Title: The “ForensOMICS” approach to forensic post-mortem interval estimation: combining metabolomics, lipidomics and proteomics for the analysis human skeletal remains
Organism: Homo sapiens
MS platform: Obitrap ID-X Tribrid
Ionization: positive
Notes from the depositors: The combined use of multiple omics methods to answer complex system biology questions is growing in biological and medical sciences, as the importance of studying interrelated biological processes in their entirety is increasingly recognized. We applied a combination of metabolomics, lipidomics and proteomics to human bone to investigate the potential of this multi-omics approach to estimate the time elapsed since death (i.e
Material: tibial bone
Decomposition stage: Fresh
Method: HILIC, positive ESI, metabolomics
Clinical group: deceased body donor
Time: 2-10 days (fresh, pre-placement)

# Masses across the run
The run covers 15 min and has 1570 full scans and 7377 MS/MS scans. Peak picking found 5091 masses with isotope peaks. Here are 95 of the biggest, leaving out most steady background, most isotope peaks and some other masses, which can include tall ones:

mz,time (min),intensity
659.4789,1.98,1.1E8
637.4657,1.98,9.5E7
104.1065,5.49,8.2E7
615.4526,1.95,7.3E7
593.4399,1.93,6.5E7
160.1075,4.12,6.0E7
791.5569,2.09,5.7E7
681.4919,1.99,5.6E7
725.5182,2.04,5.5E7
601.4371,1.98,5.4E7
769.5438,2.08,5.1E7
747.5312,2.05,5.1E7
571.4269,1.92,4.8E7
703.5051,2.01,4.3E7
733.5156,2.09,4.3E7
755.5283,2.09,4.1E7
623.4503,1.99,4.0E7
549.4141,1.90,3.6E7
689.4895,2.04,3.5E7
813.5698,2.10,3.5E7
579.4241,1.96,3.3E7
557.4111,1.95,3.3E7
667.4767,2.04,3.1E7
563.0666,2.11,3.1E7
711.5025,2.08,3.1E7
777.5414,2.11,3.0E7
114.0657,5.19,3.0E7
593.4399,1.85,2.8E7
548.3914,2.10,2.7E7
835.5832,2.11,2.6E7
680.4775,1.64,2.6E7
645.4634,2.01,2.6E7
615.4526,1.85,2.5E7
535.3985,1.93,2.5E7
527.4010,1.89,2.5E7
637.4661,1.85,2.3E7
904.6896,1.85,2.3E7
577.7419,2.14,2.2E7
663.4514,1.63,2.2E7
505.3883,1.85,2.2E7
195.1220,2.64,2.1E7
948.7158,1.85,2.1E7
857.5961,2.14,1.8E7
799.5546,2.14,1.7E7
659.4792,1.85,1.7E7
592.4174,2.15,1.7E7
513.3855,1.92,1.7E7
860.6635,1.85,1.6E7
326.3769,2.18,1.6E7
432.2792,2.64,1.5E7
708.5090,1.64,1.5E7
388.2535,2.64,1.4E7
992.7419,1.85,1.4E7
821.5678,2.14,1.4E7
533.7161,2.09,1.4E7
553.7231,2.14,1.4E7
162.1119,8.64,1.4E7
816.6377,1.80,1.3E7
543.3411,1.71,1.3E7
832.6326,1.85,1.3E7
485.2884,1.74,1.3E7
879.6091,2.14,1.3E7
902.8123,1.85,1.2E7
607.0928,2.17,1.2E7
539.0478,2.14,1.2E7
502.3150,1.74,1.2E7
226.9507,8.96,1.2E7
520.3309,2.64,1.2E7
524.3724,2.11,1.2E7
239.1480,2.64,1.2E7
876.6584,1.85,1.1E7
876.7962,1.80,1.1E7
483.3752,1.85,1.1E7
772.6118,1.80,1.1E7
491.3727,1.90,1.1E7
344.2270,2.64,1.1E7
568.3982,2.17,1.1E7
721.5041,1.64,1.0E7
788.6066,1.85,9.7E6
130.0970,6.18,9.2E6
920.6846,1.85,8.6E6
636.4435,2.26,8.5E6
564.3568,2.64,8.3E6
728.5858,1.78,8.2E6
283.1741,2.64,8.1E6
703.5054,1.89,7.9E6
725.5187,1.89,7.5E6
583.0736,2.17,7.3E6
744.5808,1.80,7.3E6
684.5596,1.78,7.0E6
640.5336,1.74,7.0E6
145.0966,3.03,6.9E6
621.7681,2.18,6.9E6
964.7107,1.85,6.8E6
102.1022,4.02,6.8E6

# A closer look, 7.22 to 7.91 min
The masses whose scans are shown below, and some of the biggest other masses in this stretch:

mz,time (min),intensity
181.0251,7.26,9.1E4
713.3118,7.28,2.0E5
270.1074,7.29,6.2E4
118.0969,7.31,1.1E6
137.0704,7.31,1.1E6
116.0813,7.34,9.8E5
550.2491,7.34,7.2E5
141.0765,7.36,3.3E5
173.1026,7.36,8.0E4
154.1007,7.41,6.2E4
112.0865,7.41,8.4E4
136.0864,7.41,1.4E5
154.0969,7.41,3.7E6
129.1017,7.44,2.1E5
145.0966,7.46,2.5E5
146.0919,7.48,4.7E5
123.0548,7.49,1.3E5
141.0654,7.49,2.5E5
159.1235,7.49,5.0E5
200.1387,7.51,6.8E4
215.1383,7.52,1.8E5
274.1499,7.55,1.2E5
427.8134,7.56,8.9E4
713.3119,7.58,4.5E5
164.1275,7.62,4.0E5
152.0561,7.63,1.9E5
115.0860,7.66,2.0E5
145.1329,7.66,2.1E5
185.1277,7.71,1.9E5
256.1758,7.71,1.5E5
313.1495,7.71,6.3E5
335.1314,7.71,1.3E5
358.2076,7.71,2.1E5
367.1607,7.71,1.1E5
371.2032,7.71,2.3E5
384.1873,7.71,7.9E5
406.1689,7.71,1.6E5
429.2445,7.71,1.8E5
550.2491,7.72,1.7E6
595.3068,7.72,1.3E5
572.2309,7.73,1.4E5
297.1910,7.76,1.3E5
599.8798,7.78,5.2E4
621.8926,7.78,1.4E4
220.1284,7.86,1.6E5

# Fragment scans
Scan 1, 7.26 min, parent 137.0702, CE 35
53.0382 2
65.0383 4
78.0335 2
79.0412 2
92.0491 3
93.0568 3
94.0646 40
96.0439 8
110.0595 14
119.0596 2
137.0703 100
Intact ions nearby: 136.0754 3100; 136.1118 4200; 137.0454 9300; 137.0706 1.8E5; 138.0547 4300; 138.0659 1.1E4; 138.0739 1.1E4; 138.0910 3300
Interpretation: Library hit: 1-Methylnicotinamide; C7H9N2O; [M]+; C[n+]1cccc(C(N)=O)c1. Regioisomers cannot be ruled out by MS2.
Peak formulas, by exact mass:
  m/z 53.0382 C4H5+
  m/z 65.0383 C5H5+
  m/z 78.0335 C5H4N+
  m/z 92.0491 C6H6N+
  m/z 94.0646 C6H8N+
  m/z 96.0439 C5H6NO+
  m/z 110.0595 C6H8NO+
  m/z 119.0596 C7H7N2+
  m/z 137.0703 precursor

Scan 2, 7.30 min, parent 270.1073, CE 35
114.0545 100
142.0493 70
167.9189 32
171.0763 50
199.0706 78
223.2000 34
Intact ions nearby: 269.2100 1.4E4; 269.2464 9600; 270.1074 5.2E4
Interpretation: Composition C11H16N3O5+; not identified further. Confidence 0.98.
Peak formulas, by exact mass:
  m/z 114.0545 C5H8NO2+
  m/z 142.0493 C6H8NO3+
  m/z 171.0763 C7H11N2O3+
  m/z 199.0706 C8H11N2O4+

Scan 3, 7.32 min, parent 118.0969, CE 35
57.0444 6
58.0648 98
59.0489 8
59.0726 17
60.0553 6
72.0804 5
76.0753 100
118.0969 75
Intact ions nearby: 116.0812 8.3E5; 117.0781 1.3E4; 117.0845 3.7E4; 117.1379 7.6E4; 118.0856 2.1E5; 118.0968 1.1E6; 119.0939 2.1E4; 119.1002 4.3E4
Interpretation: C4H12N3O+; most likely C4H11N3O as [M+H]+. No structure assigned. Confidence 0.99. Likely class: Organonitrogen compounds.
Chance of each structure for C4H11N3O [M+H]+:
  44% 2-(3-hydroxypropyl)guanidine, N=C(N)NCCCO
  56% not listed
Peak formulas, by exact mass:
  m/z 57.0444 C2H5N2+
  m/z 58.0648 C3H8N+
  m/z 59.0489 C3H7O+
  m/z 76.0753 C3H10NO+
  m/z 118.0969 precursor

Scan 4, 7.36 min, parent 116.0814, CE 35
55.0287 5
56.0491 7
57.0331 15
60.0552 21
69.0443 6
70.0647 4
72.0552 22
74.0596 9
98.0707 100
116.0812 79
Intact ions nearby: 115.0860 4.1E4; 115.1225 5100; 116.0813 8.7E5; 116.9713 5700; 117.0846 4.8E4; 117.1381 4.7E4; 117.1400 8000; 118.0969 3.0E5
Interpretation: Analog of 3-Guanidinopropionic acid (N=C(N)NCCC(=O)O); mass difference -15.9949, -O. Formula C4H9N3O, [M+H]+. The link is tentative.
Peak formulas, by exact mass:
  m/z 56.0491 C3H6N+
  m/z 57.0331 C3H5O+
  m/z 74.0596 C3H8NO+
  m/z 98.0707 C4H8N3+
  m/z 116.0812 precursor

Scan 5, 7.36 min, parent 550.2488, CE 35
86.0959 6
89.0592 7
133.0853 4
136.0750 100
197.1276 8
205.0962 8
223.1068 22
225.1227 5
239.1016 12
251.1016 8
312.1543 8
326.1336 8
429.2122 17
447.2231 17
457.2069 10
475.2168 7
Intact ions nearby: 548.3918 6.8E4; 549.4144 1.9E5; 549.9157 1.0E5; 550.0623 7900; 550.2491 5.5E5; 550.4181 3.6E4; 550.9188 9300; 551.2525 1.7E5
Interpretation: C25H36N5O9+; most likely C25H35N5O9 as [M+H]+. No structure assigned. Confidence 0.97. Likely class: Polypeptides.
Chance of each structure for C25H35N5O9 [M+H]+:
  12% CC(C)CC(NC(=O)C1CCC(=O)N1)C(=O)NC(CO)C(=O)NC(Cc1ccc(O)cc1)C(=O)NCC(=O)O (in silico)
  4% CCC(C)C(NC(=O)C1CCC(=O)N1)C(=O)NC(CO)C(=O)NC(Cc1ccc(O)cc1)C(=O)NCC(=O)O (in silico)
  84% not listed
Peak formulas, by exact mass:
  m/z 86.0959 C5H12N+
  m/z 89.0592 C4H9O2+
  m/z 133.0853 C6H13O3+
  m/z 136.0750 C8H10NO+
  m/z 197.1276 C10H17N2O2+
  m/z 205.0962 C11H13N2O2+
  m/z 223.1068 C11H15N2O3+
  m/z 225.1227 C11H17N2O3+
  m/z 239.1016 C11H15N2O4+
  m/z 251.1016 C12H15N2O4+
  m/z 312.1543 C14H22N3O5+
  m/z 326.1336 C14H20N3O6+
  m/z 457.2069 C23H29N4O6+
  m/z 475.2168 C23H31N4O7+

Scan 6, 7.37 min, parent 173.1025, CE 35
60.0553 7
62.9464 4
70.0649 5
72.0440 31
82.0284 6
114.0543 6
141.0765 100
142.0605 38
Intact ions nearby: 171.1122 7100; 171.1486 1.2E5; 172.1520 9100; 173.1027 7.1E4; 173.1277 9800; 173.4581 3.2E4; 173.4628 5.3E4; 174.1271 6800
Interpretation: Composition C6H13N4O2+; not identified further. Confidence 0.99.
Peak formulas, by exact mass:
  m/z 70.0649 C4H8N+
  m/z 72.0440 C3H6NO+
  m/z 82.0284 C4H4NO+
  m/z 114.0543 C5H8NO2+
  m/z 141.0765 C5H9N4O+
  m/z 142.0605 C5H8N3O2+

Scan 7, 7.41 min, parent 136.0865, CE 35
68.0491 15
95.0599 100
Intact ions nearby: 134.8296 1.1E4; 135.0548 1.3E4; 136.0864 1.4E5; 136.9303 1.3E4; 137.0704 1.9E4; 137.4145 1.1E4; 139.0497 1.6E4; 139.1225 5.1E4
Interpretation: Composition C7H10N3+; not identified further. Confidence 1.00.
Peak formulas, by exact mass:
  m/z 68.0491 C4H6N+
  m/z 95.0599 C5H7N2+

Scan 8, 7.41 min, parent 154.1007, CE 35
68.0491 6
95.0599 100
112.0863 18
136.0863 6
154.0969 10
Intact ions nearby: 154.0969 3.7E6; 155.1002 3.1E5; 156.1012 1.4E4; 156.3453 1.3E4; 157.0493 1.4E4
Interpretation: Unassigned. The spectrum may be mixed.

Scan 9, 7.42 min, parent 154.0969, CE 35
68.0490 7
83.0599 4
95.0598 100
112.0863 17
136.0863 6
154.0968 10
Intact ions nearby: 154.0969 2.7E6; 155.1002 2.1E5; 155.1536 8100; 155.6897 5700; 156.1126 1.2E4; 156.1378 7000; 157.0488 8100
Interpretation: Level 2: N-Acetylhistamine | C7H11N3O | [M+H]+ | c1nc[nH]c1CCN=C(C)O. (Organic acids and derivatives / Carboxylic acids and derivatives).
Peak formulas, by exact mass:
  m/z 68.0490 C4H6N+
  m/z 83.0599 C4H7N2+ from *Cc1cnc[nH]1
  m/z 95.0598 C5H7N2+ from *CCc1cnc[nH]1
  m/z 112.0863 C5H10N3+
  m/z 136.0863 C7H10N3+
  m/z 154.0968 precursor

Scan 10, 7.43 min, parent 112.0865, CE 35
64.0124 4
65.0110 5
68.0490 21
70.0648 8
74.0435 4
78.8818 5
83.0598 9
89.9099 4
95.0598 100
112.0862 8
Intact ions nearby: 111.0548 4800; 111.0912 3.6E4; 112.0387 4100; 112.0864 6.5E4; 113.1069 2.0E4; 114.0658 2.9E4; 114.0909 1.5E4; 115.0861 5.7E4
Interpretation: Composition C5H10N3+; not identified further. May be an in-source fragment. Confidence 1.00.
Peak formulas, by exact mass:
  m/z 68.0490 C4H6N+
  m/z 70.0648 C4H8N+
  m/z 83.0598 C4H7N2+
  m/z 95.0598 C5H7N2+
  m/z 112.0862 precursor

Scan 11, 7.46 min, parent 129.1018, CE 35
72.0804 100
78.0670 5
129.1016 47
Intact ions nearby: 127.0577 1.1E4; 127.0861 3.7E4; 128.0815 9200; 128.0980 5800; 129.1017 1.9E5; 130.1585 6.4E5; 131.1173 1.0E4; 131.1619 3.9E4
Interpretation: Composition C6H13N2O+; not identified further. Confidence 0.99.
Peak formulas, by exact mass:
  m/z 72.0804 C4H10N+
  m/z 129.1016 precursor

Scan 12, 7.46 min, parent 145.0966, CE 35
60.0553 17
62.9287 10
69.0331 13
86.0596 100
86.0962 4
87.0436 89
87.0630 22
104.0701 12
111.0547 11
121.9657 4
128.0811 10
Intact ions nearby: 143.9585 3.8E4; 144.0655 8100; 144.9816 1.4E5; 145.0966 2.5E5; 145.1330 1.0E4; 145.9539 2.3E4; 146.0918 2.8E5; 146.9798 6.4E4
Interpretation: C6H13N2O2+; most likely C6H12N2O2 as [M+H]+. No structure assigned. Confidence 0.93. Likely class: Carboxylic acids and derivatives.
Chance of each structure for C6H12N2O2 [M+H]+:
  22% CC(N)=NCCCC(=O)O (in silico)
  78% not listed
Peak formulas, by exact mass:
  m/z 69.0331 C4H5O+
  m/z 86.0596 C4H8NO+
  m/z 86.0962 C5H12N+
  m/z 87.0436 C4H7O2+
  m/z 104.0701 C4H10NO2+
  m/z 111.0547 C5H7N2O+

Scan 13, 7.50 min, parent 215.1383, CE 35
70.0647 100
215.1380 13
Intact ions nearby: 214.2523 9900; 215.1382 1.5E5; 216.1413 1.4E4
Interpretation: Composition C10H19N2O3+; not identified further. Confidence 0.96. Likely class: Carboxylic acids and derivatives.
Chance of each structure for C10H18N2O3 [M+H]+:
  16% H-Pro-Val-OH, CC(C)C(NC(=O)C1CCCN1)C(=O)O
  84% not listed
Peak formulas, by exact mass:
  m/z 70.0647 C4H8N+
  m/z 215.1380 precursor

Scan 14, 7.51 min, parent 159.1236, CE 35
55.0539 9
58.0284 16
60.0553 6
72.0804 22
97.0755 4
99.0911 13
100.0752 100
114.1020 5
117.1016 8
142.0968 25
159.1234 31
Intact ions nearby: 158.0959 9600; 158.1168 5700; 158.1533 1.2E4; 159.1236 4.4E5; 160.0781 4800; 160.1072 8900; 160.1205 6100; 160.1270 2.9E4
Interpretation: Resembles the [M+H]+ spectrum of a known compound (CCCCC(=O)NCCCCN=C(N)N, m/z 215.1866); the precursor differs by -C4H8. Ion C6H15N4O+, neutral C6H14N4O. The formula is firmer than the structure.
Peak formulas, by exact mass:
  m/z 58.0284 C2H4NO+
  m/z 72.0804 C4H10N+
  m/z 97.0755 C5H9N2+
  m/z 99.0911 C5H11N2+
  m/z 100.0752 C5H10NO+
  m/z 114.1020 C5H12N3+
  m/z 117.1016 C5H13N2O+
  m/z 142.0968 C6H12N3O+
  m/z 159.1234 precursor

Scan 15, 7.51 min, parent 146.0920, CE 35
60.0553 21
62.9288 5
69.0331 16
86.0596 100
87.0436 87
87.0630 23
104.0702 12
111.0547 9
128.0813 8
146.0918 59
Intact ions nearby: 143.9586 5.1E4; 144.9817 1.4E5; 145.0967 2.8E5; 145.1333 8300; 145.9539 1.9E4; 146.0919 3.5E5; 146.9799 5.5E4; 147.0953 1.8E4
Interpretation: C5H12N3O2+; most likely C5H11N3O2 as [M+H]+. No structure assigned. Confidence 0.99.
Chance of each structure for C5H11N3O2 [M+H]+:
  40% 4-guanidinobutanoic acid, NC(N)=NCCCC(=O)O
  9% 4-(hydrazinylmethylideneamino)butanoic acid, NN=CNCCCC(=O)O
  51% not listed
Peak formulas, by exact mass:
  m/z 69.0331 C4H5O+
  m/z 86.0596 C4H8NO+
  m/z 87.0436 C4H7O2+
  m/z 104.0702 C4H10NO2+
  m/z 111.0547 C5H7N2O+
  m/z 128.0813 C5H10N3O+
  m/z 146.0918 precursor

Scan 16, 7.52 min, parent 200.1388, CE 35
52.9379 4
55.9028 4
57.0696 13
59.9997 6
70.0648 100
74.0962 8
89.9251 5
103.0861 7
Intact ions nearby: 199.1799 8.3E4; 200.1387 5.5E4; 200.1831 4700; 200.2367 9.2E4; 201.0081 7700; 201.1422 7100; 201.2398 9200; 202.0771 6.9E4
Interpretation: C9H18N3O2+; most likely C9H17N3O2 as [M+H]+. No structure assigned. Confidence 0.96.
Chance of each structure for C9H17N3O2 [M+H]+:
  20% CNC(=O)C(C)NC(=O)C1CCCN1 (in silico)
  80% not listed
Peak formulas, by exact mass:
  m/z 57.0696 C4H9+
  m/z 70.0648 C4H8N+
  m/z 74.0962 C4H12N+
  m/z 103.0861 C4H11N2O+

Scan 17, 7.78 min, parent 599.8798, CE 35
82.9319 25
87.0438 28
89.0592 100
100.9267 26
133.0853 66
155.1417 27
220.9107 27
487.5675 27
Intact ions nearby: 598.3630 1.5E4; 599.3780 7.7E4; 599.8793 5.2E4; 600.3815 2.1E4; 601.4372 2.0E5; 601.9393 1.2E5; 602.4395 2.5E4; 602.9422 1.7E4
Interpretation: No confident match or formula. The spectrum may be mixed.

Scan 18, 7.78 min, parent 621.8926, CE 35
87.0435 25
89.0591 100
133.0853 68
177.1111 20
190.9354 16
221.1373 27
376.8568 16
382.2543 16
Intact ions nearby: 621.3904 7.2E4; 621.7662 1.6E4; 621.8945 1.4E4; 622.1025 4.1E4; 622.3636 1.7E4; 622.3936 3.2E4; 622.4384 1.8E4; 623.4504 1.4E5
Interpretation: Unknown. The spectrum may be mixed.

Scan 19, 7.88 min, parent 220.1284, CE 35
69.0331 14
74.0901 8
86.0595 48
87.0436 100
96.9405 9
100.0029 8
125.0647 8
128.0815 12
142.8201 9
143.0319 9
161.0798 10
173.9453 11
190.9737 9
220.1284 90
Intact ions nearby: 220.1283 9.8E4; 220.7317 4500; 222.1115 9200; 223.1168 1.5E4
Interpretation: C8H18N3O4+; most likely C8H17N3O4 as [M+H]+. No structure assigned. Confidence 0.95.
Chance of each structure for C8H17N3O4 [M+H]+:
  19% NC(N)=NCCCC(=O)OCC(O)CO (in silico)
  4% NC(N)=NCCCC(=O)OC(CO)CO (in silico)
  77% not listed
Peak formulas, by exact mass:
  m/z 69.0331 C4H5O+
  m/z 86.0595 C4H8NO+
  m/z 87.0436 C4H7O2+
  m/z 100.0029 C3H2NO3+
  m/z 128.0815 C5H10N3O+
  m/z 161.0798 C7H13O4+
  m/z 220.1284 precursor

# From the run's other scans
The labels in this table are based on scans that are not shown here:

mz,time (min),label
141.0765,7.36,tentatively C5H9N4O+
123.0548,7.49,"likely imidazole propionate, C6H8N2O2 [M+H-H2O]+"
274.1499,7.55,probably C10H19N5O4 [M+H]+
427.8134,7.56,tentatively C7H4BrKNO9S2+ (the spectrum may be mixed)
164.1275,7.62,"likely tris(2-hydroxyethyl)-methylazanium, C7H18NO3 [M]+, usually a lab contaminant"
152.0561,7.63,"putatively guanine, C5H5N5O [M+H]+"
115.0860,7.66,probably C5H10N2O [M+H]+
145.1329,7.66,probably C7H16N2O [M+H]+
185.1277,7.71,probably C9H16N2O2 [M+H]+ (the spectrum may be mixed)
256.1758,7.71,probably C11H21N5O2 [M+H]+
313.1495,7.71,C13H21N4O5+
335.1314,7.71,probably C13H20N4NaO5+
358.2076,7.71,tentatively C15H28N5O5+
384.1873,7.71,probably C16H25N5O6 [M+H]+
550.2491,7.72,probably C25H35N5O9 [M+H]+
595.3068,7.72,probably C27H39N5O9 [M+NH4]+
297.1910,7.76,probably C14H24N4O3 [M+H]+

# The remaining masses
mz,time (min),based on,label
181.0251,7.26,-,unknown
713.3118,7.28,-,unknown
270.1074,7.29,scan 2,C11H16N3O5+
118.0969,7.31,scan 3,probably C4H11N3O [M+H]+
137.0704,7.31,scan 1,"putatively 1-Methylnicotinamide, C7H9N2O [M]+"
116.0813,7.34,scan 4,probably C4H9N3O [M+H]+
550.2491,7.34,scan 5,probably C25H35N5O9 [M+H]+
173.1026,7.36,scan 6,C6H13N4O2+
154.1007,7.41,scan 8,unknown
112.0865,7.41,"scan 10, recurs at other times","C5H10N3+ (perhaps background, or a peak's tail)"
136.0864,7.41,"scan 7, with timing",probably [M+H-H2O]+ of the molecule that gives 154.0969 (putatively N-Acetylhistamine)
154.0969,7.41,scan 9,"putatively N-Acetylhistamine, C7H11N3O [M+H]+"
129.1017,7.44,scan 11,C6H13N2O+
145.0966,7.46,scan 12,probably C6H12N2O2 [M+H]+
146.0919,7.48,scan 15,probably C5H11N3O2 [M+H]+
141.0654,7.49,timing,probably [M+H]+ of the molecule that gives 123.0548 (likely imidazole propionate)
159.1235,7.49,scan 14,probably C6H14N4O [M+H]+
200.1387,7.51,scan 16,probably C9H17N3O2 [M+H]+
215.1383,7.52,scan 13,C10H19N2O3+
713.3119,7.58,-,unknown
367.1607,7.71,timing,probably [M+H-NH3]+ of the molecule that gives 384.1873 (C16H25N5O6)
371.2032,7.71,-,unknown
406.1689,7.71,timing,probably [M+Na]+ of the molecule that gives 384.1873 (C16H25N5O6)
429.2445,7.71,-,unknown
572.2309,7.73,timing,probably [M+Na]+ of the molecule that gives 550.2491 (C25H35N5O9)
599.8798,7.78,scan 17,unknown
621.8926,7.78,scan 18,unknown
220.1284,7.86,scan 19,probably C8H17N3O4 [M+H]+

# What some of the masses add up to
- At 7.41 min, 2 masses probably come from one molecule, putatively N-Acetylhistamine (C7H11N3O): 154.0969 [M+H]+ and 136.0864 [M+H-H2O]+.
- At 7.49 min, 2 masses probably come from one molecule, likely imidazole propionate (C6H8N2O2): 123.0548 [M+H-H2O]+ and 141.0654 [M+H]+.
- At 7.71 min, 3 masses probably come from one molecule, C16H25N5O6: 384.1873 [M+H]+, 406.1689 [M+Na]+ and 367.1607 [M+H-NH3]+.
- At 7.72 min, 2 masses probably come from one molecule, C25H35N5O9: 550.2491 [M+H]+ and 572.2309 [M+Na]+.